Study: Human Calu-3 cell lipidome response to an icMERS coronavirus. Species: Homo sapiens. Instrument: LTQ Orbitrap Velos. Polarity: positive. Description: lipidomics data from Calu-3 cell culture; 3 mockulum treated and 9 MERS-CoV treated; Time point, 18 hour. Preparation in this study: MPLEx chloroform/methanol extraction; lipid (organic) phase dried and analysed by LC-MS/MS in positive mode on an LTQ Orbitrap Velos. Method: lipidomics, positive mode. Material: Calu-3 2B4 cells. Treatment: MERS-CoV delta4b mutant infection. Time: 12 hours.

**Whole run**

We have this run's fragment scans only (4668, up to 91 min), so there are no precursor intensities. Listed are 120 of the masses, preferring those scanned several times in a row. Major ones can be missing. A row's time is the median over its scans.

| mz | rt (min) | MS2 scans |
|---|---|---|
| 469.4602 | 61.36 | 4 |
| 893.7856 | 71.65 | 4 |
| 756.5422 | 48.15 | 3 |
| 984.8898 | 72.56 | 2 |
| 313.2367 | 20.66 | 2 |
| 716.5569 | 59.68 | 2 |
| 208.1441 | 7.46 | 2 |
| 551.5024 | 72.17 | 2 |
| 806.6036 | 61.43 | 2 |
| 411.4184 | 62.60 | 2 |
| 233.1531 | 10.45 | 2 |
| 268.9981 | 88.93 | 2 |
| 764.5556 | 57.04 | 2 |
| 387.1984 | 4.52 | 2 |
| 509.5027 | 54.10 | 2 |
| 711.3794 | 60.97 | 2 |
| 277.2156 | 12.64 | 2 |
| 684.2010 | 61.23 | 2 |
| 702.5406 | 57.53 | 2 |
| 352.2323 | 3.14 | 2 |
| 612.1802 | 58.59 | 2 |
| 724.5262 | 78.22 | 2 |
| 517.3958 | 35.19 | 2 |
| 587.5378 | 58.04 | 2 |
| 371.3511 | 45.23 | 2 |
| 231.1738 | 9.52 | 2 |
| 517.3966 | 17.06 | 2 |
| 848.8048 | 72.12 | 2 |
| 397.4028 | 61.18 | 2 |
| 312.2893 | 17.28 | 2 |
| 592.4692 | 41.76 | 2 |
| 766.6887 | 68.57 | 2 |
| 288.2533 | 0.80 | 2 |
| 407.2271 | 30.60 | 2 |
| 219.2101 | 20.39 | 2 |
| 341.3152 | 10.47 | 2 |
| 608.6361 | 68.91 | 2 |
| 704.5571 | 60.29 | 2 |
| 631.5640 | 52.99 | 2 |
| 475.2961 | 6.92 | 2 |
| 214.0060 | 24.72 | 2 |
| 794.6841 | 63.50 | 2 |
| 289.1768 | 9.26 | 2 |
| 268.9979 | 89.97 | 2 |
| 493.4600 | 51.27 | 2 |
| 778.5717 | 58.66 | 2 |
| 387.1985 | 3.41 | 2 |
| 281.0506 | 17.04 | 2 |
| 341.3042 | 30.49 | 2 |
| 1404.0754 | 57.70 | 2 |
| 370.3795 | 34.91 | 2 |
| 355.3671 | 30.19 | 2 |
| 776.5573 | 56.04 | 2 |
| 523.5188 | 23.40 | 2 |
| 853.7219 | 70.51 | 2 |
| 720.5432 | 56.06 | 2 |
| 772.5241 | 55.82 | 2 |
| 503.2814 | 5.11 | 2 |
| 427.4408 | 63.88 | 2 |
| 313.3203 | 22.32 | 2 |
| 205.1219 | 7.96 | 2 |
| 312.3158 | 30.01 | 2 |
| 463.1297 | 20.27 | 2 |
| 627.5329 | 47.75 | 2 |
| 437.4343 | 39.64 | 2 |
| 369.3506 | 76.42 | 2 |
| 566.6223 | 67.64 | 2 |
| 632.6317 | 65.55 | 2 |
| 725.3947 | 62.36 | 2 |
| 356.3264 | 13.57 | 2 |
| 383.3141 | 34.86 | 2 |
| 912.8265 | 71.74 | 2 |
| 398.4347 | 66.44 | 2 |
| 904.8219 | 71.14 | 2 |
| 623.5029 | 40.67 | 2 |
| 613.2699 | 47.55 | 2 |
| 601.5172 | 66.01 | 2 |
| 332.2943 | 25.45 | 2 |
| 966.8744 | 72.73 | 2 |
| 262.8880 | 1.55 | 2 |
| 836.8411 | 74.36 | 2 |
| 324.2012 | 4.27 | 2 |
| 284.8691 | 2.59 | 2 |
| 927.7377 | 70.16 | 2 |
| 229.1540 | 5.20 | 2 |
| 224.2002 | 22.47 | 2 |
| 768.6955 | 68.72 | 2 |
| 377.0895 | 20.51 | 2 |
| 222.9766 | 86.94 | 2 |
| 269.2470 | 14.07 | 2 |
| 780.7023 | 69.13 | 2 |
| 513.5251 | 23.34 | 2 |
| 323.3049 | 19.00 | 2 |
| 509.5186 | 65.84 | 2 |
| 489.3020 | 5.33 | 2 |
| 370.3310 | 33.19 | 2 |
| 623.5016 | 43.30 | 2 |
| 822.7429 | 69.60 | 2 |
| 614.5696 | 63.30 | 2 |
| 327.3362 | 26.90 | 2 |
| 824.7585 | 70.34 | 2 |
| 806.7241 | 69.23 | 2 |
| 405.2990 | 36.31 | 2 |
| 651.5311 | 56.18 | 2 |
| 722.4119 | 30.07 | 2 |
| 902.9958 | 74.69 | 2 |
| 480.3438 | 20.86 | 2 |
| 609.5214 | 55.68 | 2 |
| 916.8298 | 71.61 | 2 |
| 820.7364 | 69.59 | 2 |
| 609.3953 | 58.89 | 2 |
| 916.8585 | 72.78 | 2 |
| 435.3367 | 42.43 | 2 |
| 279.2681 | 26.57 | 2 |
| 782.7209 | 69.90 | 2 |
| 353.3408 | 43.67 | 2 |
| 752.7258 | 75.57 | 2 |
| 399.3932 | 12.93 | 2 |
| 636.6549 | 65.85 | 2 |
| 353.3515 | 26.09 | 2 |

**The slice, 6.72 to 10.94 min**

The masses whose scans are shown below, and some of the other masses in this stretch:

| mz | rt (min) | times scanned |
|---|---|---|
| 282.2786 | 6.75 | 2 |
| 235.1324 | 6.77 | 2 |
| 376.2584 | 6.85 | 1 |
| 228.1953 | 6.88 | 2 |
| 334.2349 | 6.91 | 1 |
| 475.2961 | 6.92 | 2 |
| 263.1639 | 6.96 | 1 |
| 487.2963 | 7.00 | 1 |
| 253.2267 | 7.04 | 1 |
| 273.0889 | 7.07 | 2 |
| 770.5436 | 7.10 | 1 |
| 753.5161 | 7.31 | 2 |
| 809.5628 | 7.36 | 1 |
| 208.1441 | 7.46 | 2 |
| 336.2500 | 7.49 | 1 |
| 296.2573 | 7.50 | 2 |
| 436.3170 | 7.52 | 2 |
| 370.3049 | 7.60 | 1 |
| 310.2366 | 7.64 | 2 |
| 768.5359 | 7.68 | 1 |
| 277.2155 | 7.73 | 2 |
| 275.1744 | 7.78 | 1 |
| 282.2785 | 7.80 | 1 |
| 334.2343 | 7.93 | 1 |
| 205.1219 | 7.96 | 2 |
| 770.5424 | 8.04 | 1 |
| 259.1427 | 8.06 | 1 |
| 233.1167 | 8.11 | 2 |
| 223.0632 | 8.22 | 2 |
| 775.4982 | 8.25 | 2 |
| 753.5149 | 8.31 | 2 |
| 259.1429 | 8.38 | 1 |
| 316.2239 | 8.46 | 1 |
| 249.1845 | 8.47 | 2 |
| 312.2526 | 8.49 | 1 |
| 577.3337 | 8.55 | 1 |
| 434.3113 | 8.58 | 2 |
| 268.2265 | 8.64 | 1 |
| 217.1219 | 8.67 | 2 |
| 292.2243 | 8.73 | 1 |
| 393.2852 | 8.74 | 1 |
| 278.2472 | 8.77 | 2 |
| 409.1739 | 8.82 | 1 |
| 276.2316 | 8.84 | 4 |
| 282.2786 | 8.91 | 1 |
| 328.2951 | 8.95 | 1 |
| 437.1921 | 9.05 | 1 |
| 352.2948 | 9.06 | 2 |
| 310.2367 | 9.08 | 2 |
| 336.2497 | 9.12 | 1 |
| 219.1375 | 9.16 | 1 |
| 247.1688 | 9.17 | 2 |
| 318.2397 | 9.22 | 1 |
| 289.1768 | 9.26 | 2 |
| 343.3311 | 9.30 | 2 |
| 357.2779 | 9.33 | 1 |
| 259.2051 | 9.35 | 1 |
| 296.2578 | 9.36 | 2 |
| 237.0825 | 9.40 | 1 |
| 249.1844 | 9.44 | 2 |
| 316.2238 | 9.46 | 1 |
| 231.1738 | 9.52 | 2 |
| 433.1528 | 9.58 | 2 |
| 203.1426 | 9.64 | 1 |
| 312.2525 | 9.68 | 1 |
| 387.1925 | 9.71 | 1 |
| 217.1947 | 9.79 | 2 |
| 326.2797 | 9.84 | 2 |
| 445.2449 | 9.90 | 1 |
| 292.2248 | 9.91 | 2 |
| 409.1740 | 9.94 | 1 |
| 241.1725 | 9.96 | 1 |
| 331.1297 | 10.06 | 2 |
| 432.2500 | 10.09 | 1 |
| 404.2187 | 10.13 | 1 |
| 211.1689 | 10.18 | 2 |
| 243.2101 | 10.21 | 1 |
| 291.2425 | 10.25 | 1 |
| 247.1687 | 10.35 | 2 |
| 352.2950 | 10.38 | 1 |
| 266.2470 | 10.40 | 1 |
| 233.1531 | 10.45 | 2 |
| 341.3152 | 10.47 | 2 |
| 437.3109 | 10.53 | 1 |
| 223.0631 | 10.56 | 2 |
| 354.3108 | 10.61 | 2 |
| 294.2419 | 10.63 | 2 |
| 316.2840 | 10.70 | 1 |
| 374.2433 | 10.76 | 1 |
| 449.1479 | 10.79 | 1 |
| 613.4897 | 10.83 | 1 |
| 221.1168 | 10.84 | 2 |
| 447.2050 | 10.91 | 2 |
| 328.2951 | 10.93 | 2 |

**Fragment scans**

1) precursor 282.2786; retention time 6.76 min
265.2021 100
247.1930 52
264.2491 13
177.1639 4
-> Tentative composition C18H36NO+. Much of the strong signal is not assigned to this ion.

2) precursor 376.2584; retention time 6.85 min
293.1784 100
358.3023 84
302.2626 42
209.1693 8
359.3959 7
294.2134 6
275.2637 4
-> Composition C21H34N3O3+; not identified further. This scan alone may not settle the call.

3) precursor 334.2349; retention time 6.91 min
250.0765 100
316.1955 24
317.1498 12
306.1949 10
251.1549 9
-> Composition C18H33NNaO3+; not identified further. Another ion of the same compound would help confirm this. Much of the strong signal is not assigned to this ion.

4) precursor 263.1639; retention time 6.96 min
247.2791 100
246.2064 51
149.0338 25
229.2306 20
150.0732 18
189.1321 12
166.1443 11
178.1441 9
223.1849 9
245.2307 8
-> Tentative composition C16H23O3+. This scan alone may not settle the call. Much of the strong signal is not assigned to this ion.

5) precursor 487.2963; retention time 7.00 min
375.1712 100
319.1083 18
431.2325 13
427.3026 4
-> [M+H]+ of C29H43O4P; best candidate, uncertain: CC(C)(C)c1cc2c(c(C(C)(C)C)c1)OP(=O)(O)Oc1c(cc(C(C)(C)C)cc1C(C)(C)C)C2. (p = 0.52). Likely class: Organic phosphoric acids and derivatives.
Structure candidates for C29H43O4P [M+H]+, most likely first: CC(C)(C)c1cc2c(c(C(C)(C)C)c1)OP(=O)(O)Oc1c(cc(C(C)(C)C)cc1C(C)(C)C)C2 (0.52); CC(C)(C)c1ccc2c(C(C)(C)C)c1Cc1c(C(C)(C)C)ccc(c1C(C)(C)C)OP(=O)(O)O2 (0.04); COP1(=O)Oc2c(cc(C(C)(C)C)cc2C(C)(C)C)-c2cc(C(C)(C)C)cc(C(C)(C)C)c2O1 (0.04); CC(C)(C)c1cc2c(c(C(C)(C)C)c1)Cc1c(cc(C(C)(C)C)cc1C(C)(C)C)OP(=O)(O)O2 (0.04); none of these (0.36)
Peaks: m/z 431.2325 C25H36O4P+; m/z 375.1712 C21H28O4P+; m/z 319.1083 C17H20O4P+

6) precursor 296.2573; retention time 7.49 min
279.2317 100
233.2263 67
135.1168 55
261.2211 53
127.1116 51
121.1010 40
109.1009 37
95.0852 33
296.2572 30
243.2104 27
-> Composition C18H34NO2+; not identified further. (p = 1.00).
Peaks: m/z 296.2572 precursor; m/z 279.2317 C18H31O2+; m/z 261.2211 C18H29O+; m/z 243.2104 C18H27+; m/z 233.2263 C17H29+; m/z 135.1168 C10H15+; m/z 127.1116 C8H15O+; m/z 121.1010 C9H13+; m/z 109.1009 C8H13+; m/z 95.0852 C7H11+

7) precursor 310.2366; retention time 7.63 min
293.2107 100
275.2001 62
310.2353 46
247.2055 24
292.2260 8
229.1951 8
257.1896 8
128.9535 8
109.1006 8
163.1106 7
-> Composition C18H32NO3+; not identified further. (p = 0.99).
Structure candidates for C18H28O3 [M+NH4]+, most likely first: FA 18:4+1O, CCC=CCC1C(=O)C=CC1CCCCCCCC(=O)O (0.11); none of these (0.89)
Peaks: m/z 310.2353 precursor; m/z 293.2107 C18H29O3+; m/z 292.2260 C18H30NO2+; m/z 275.2001 C18H27O2+; m/z 257.1896 C18H25O+; m/z 247.2055 C17H27O+; m/z 229.1951 C17H25+; m/z 163.1106 C11H15O+; m/z 109.1006 C8H13+

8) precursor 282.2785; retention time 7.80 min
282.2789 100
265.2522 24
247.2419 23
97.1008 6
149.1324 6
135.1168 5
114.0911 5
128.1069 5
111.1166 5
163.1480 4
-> C18H35NO, seen as [M+H]+: FA 18:1 amide. The chain is known only by its carbons and double bonds. Class: fatty acid amide.
Peaks: m/z 282.2789 precursor; m/z 265.2522 C18H33O+; m/z 247.2419 C18H31+; m/z 149.1324 C11H17+; m/z 135.1168 C10H15+; m/z 128.1069 C7H14NO+; m/z 114.0911 C6H12NO+; m/z 111.1166 C8H15+; m/z 97.1008 C7H13+

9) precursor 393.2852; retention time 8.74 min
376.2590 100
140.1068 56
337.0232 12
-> Composition C21H37N4O3+; not identified further. This scan alone may not settle the call. (p = 0.94).
Peaks: m/z 376.2590 C21H34N3O3+; m/z 140.1068 C8H14NO+

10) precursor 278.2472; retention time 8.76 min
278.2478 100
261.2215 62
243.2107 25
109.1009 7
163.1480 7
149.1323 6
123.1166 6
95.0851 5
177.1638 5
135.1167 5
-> Composition C18H32NO+; not identified further. (p = 0.99).
Peaks: m/z 278.2478 precursor; m/z 261.2215 C18H29O+; m/z 243.2107 C18H27+; m/z 177.1638 C13H21+; m/z 163.1480 C12H19+; m/z 149.1323 C11H17+; m/z 135.1167 C10H15+; m/z 123.1166 C9H15+; m/z 109.1009 C8H13+; m/z 95.0851 C7H11+

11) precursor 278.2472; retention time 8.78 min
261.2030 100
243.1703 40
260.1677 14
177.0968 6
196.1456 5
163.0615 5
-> Composition C18H32NO+; not identified further. This scan alone may not settle the call. Much of the strong signal is not assigned to this ion.

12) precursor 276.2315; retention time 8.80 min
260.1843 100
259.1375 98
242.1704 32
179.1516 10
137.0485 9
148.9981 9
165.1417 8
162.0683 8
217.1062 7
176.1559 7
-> Composition C18H30NO+; not identified further. This scan alone may not settle the call. Much of the strong signal is not assigned to this ion.

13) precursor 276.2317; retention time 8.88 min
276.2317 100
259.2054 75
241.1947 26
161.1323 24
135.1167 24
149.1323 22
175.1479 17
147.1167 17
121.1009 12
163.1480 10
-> Composition C18H30NO+; not identified further. (p = 0.98).
Peaks: m/z 276.2317 precursor; m/z 259.2054 C18H27O+; m/z 241.1947 C18H25+; m/z 175.1479 C13H19+; m/z 163.1480 C12H19+; m/z 161.1323 C12H17+; m/z 149.1323 C11H17+; m/z 147.1167 C11H15+; m/z 135.1167 C10H15+; m/z 121.1009 C9H13+

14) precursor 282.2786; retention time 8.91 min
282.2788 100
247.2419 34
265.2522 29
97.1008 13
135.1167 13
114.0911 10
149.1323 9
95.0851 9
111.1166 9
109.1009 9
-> [M+H]+ of FA 18:1 amide, C18H35NO; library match, given at the level the spectrum supports.
Peaks: m/z 282.2788 precursor; m/z 265.2522 C18H33O+; m/z 247.2419 C18H31+; m/z 149.1323 C11H17+; m/z 135.1167 C10H15+; m/z 114.0911 C6H12NO+; m/z 111.1166 C8H15+; m/z 109.1009 C8H13+; m/z 97.1008 C7H13+; m/z 95.0851 C7H11+

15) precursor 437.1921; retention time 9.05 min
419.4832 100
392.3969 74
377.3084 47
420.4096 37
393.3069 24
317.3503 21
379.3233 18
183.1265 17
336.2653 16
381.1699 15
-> Tentative composition C24H30NaO6+. Much of the strong signal is not assigned to this ion.

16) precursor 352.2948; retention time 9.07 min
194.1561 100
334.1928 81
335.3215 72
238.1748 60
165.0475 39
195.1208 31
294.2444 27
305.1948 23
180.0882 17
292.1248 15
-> Tentative composition C20H38N3O2+. This scan alone may not settle the call. Much of the strong signal is not assigned to this ion.

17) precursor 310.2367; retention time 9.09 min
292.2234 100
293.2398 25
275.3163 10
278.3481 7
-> Tentative composition C18H32NO3+.

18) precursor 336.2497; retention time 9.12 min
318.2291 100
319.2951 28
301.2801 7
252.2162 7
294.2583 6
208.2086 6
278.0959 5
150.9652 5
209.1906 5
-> Composition C18H35NNaO3+; not identified further. Another ion of the same compound would help confirm this. Much of the strong signal is not assigned to this ion.

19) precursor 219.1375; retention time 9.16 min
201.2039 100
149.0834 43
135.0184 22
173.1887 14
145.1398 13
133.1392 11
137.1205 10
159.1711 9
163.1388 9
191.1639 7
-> Composition C14H19O2+; not identified further. This scan alone may not settle the call. Much of the strong signal is not assigned to this ion.

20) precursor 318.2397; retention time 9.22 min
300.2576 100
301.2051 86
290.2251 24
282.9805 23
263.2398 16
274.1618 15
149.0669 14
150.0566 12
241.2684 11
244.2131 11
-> Composition C18H33NNaO2+; not identified further. Another ion of the same compound would help confirm this. Much of the strong signal is not assigned to this ion.

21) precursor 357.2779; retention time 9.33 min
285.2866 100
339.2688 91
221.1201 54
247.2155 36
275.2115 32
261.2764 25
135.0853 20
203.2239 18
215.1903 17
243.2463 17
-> Tentative composition C24H37O2+. Much of the strong signal is not assigned to this ion.

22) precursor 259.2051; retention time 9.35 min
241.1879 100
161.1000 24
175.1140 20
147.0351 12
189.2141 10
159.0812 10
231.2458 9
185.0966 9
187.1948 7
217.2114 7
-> Tentative composition C18H27O+. This scan alone may not settle the call. Much of the strong signal is not assigned to this ion.

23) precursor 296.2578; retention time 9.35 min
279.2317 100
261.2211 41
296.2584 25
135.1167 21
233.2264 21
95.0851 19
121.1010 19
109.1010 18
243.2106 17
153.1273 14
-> Composition C18H34NO2+; not identified further. (p = 1.00).
Peaks: m/z 296.2584 precursor; m/z 279.2317 C18H31O2+; m/z 261.2211 C18H29O+; m/z 243.2106 C18H27+; m/z 233.2264 C17H29+; m/z 153.1273 C10H17O+; m/z 135.1167 C10H15+; m/z 121.1010 C9H13+; m/z 109.1010 C8H13+; m/z 95.0851 C7H11+

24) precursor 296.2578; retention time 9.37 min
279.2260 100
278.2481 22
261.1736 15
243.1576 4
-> Composition C18H34NO2+; not identified further. This scan alone may not settle the call. Much of the strong signal is not assigned to this ion.

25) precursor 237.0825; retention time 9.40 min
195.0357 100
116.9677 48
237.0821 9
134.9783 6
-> Likely inorganic or metal-containing ion. (p = 0.93)

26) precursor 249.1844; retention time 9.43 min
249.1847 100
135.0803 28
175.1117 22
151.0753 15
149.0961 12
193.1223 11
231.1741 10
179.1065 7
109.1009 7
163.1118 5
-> Composition C16H25O2+; not identified further. (p = 1.00).
Peaks: m/z 249.1847 precursor; m/z 231.1741 C16H23O+; m/z 193.1223 C12H17O2+; m/z 179.1065 C11H15O2+; m/z 175.1117 C12H15O+; m/z 163.1118 C11H15O+; m/z 151.0753 C9H11O2+; m/z 149.0961 C10H13O+; m/z 135.0803 C9H11O+; m/z 109.1009 C8H13+

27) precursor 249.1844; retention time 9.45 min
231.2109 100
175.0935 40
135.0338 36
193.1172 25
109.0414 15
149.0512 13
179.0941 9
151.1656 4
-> Composition C16H25O2+; not identified further. This scan alone may not settle the call. Much of the strong signal is not assigned to this ion.

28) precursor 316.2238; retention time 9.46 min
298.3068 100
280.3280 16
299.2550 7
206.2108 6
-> Composition C18H31NNaO2+; not identified further. Another ion of the same compound would help confirm this. Much of the strong signal is not assigned to this ion.

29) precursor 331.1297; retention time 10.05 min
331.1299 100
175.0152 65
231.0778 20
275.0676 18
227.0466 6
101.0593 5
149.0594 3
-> Tentative composition C15H24O6P+. (p = 0.50).
Structure candidates for C15H23O6P [M+H]+, most likely first: CCCCOP(=O)(OCC1(CO)COC1)Oc1ccccc1 (in silico) (0.15); none of these (0.85)
Peaks: m/z 331.1299 precursor; m/z 275.0676 C11H16O6P+; m/z 231.0778 C10H16O4P+; m/z 227.0466 C10H12O4P+; m/z 175.0152 C6H8O4P+; m/z 149.0594 C9H9O2+; m/z 101.0593 C5H9O2+

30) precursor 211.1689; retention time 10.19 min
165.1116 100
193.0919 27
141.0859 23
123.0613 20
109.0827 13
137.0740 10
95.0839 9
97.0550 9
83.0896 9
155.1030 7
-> Composition C13H23O2+; not identified further. This scan alone may not settle the call. Much of the strong signal is not assigned to this ion.

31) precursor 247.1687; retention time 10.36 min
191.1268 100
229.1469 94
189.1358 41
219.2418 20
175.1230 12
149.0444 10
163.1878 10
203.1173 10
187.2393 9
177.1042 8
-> Composition C16H23O2+; not identified further. This scan alone may not settle the call. Much of the strong signal is not assigned to this ion.

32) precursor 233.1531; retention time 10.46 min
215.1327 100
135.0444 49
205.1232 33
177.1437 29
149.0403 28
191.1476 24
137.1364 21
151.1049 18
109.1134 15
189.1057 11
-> Composition C15H21O2+; not identified further. This scan alone may not settle the call. Much of the strong signal is not assigned to this ion.

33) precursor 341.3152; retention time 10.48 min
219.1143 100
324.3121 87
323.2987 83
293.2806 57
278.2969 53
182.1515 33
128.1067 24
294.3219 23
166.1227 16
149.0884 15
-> Tentative composition C20H41N2O2+. Much of the strong signal is not assigned to this ion.

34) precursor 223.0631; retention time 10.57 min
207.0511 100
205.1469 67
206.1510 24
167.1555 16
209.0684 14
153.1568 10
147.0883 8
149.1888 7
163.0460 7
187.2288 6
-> Likely siloxane background ion. This scan alone may not settle the call. (p = 0.93)

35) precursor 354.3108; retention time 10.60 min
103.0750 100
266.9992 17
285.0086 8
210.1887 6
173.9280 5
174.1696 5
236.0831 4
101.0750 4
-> Tentative formulas, best first: C20H40N3O2+ 0.22.

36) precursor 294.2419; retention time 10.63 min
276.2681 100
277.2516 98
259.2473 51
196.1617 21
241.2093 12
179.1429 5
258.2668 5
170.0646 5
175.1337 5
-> Composition C18H32NO2+; not identified further. This scan alone may not settle the call. Much of the strong signal is not assigned to this ion.

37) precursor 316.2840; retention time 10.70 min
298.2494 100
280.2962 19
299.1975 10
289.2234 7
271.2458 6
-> Composition C18H38NO3+; not identified further. (p = 0.92)

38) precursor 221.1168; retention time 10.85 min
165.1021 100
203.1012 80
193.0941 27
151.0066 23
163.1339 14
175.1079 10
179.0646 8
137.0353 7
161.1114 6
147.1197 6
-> Composition C13H17O3+; not identified further. This scan alone may not settle the call. Much of the strong signal is not assigned to this ion.

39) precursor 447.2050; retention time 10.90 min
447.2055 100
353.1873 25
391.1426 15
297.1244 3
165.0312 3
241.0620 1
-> Tentative formulas, best first: C21H37O6P2+ 0.34. Losses from the precursor: C4H8 to 391.1426.

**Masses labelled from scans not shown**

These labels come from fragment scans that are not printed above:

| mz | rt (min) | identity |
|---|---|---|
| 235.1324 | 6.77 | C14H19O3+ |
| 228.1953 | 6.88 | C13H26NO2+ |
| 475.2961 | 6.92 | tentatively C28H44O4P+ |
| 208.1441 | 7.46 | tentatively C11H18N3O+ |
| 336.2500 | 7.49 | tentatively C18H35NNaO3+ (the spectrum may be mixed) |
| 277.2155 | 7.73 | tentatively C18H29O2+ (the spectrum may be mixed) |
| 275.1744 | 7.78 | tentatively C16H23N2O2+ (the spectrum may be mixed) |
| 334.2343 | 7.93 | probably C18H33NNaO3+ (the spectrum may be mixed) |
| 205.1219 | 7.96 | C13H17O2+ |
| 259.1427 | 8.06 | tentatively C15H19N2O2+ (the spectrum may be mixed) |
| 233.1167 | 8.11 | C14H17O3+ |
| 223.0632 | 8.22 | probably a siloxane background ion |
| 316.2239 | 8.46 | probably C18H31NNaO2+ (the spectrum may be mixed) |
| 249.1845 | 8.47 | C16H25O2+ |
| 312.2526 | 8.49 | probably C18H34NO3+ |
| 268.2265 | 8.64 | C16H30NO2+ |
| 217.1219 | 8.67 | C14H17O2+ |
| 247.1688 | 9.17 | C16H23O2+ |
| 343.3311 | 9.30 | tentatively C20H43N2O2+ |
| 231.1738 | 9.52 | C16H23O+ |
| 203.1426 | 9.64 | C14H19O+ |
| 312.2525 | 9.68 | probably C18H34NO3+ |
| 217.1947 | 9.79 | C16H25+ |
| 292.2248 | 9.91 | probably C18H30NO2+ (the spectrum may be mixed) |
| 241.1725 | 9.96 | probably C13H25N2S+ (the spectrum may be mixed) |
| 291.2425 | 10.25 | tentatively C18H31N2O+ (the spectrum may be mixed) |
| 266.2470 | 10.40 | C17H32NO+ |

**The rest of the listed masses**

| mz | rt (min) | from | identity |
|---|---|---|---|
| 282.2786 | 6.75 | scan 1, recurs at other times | tentatively C18H36NO+ (the spectrum may be mixed) (perhaps background, or a peak's tail) |
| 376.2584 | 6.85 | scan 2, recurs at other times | probably C21H34N3O3+ (perhaps background, or a peak's tail) |
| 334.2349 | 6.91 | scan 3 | probably C18H33NNaO3+ (the spectrum may be mixed) |
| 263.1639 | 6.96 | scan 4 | tentatively C16H23O3+ (the spectrum may be mixed) |
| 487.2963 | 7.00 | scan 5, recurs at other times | tentatively CC(C)(C)c1cc2c(c(C(C)(C)C)c1)OP(=O)(O)Oc1c(cc(C(C)(C)C)cc1C(C)(C)C)C2, C29H43O4P [M+H]+, usually a lab contaminant (perhaps background, or a peak's tail) |
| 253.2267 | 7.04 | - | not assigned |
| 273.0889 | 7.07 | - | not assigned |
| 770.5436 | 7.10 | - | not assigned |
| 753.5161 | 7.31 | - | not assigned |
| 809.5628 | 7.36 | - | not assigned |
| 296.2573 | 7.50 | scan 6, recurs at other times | C18H34NO2+ (perhaps background, or a peak's tail) |
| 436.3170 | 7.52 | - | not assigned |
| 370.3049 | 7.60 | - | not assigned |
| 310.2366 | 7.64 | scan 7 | C18H32NO3+ |
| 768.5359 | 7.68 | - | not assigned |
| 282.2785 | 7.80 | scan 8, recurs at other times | putatively FA 18:1 amide, C18H35NO [M+H]+, usually a lab contaminant (perhaps background, or a peak's tail) |
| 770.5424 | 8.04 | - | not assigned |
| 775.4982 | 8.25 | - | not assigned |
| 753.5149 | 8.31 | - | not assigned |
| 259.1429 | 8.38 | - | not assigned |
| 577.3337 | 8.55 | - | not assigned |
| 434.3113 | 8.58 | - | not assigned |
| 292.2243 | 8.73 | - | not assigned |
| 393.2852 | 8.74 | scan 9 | probably C21H37N4O3+ |
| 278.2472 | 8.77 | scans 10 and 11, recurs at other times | C18H32NO+ (perhaps background, or a peak's tail) |
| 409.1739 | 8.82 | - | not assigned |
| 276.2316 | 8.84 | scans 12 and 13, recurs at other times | probably C18H30NO+ (the spectrum may be mixed) (perhaps background, or a peak's tail) |
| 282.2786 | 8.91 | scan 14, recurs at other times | putatively FA 18:1 amide, C18H35NO [M+H]+, usually a lab contaminant (perhaps background, or a peak's tail) |
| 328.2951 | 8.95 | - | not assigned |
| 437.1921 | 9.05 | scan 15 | tentatively C24H30NaO6+ (the spectrum may be mixed) |
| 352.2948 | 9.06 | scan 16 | tentatively C20H38N3O2+ (the spectrum may be mixed) |
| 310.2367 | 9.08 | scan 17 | tentatively C18H32NO3+ |
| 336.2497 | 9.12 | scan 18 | probably C18H35NNaO3+ (the spectrum may be mixed) |
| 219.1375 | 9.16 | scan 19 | probably C14H19O2+ (the spectrum may be mixed) |
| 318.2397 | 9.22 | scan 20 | probably C18H33NNaO2+ (the spectrum may be mixed) |
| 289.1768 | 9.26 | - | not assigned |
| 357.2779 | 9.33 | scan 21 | tentatively C24H37O2+ (the spectrum may be mixed) |
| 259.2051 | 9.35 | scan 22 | tentatively C18H27O+ (the spectrum may be mixed) |
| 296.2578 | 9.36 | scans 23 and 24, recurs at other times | C18H34NO2+ (perhaps background, or a peak's tail) |
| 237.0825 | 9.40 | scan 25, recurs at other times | probably an inorganic or metal-containing ion (perhaps background, or a peak's tail) |
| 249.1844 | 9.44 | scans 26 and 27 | C16H25O2+ |
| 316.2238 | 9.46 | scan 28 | probably C18H31NNaO2+ (the spectrum may be mixed) |
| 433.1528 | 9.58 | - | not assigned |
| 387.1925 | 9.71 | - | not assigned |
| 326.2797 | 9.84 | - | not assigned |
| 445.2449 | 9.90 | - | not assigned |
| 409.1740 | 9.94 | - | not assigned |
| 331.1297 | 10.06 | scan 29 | tentatively C15H24O6P+ |
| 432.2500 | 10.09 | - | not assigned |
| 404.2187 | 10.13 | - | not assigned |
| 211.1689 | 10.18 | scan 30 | probably C13H23O2+ (the spectrum may be mixed) |
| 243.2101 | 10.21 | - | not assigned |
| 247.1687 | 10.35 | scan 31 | probably C16H23O2+ (the spectrum may be mixed) |
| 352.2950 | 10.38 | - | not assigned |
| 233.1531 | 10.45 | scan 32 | probably C15H21O2+ (the spectrum may be mixed) |
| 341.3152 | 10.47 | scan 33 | tentatively C20H41N2O2+ (the spectrum may be mixed) |
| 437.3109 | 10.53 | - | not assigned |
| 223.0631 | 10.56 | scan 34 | probably a siloxane background ion |
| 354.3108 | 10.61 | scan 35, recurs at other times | not assigned (perhaps background, or a peak's tail) |
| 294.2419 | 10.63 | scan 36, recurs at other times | probably C18H32NO2+ (the spectrum may be mixed) (perhaps background, or a peak's tail) |
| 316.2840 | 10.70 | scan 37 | C18H38NO3+ |
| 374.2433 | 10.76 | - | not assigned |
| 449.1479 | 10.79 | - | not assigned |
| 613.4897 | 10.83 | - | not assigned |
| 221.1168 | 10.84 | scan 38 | probably C13H17O3+ (the spectrum may be mixed) |
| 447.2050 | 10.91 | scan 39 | not assigned |
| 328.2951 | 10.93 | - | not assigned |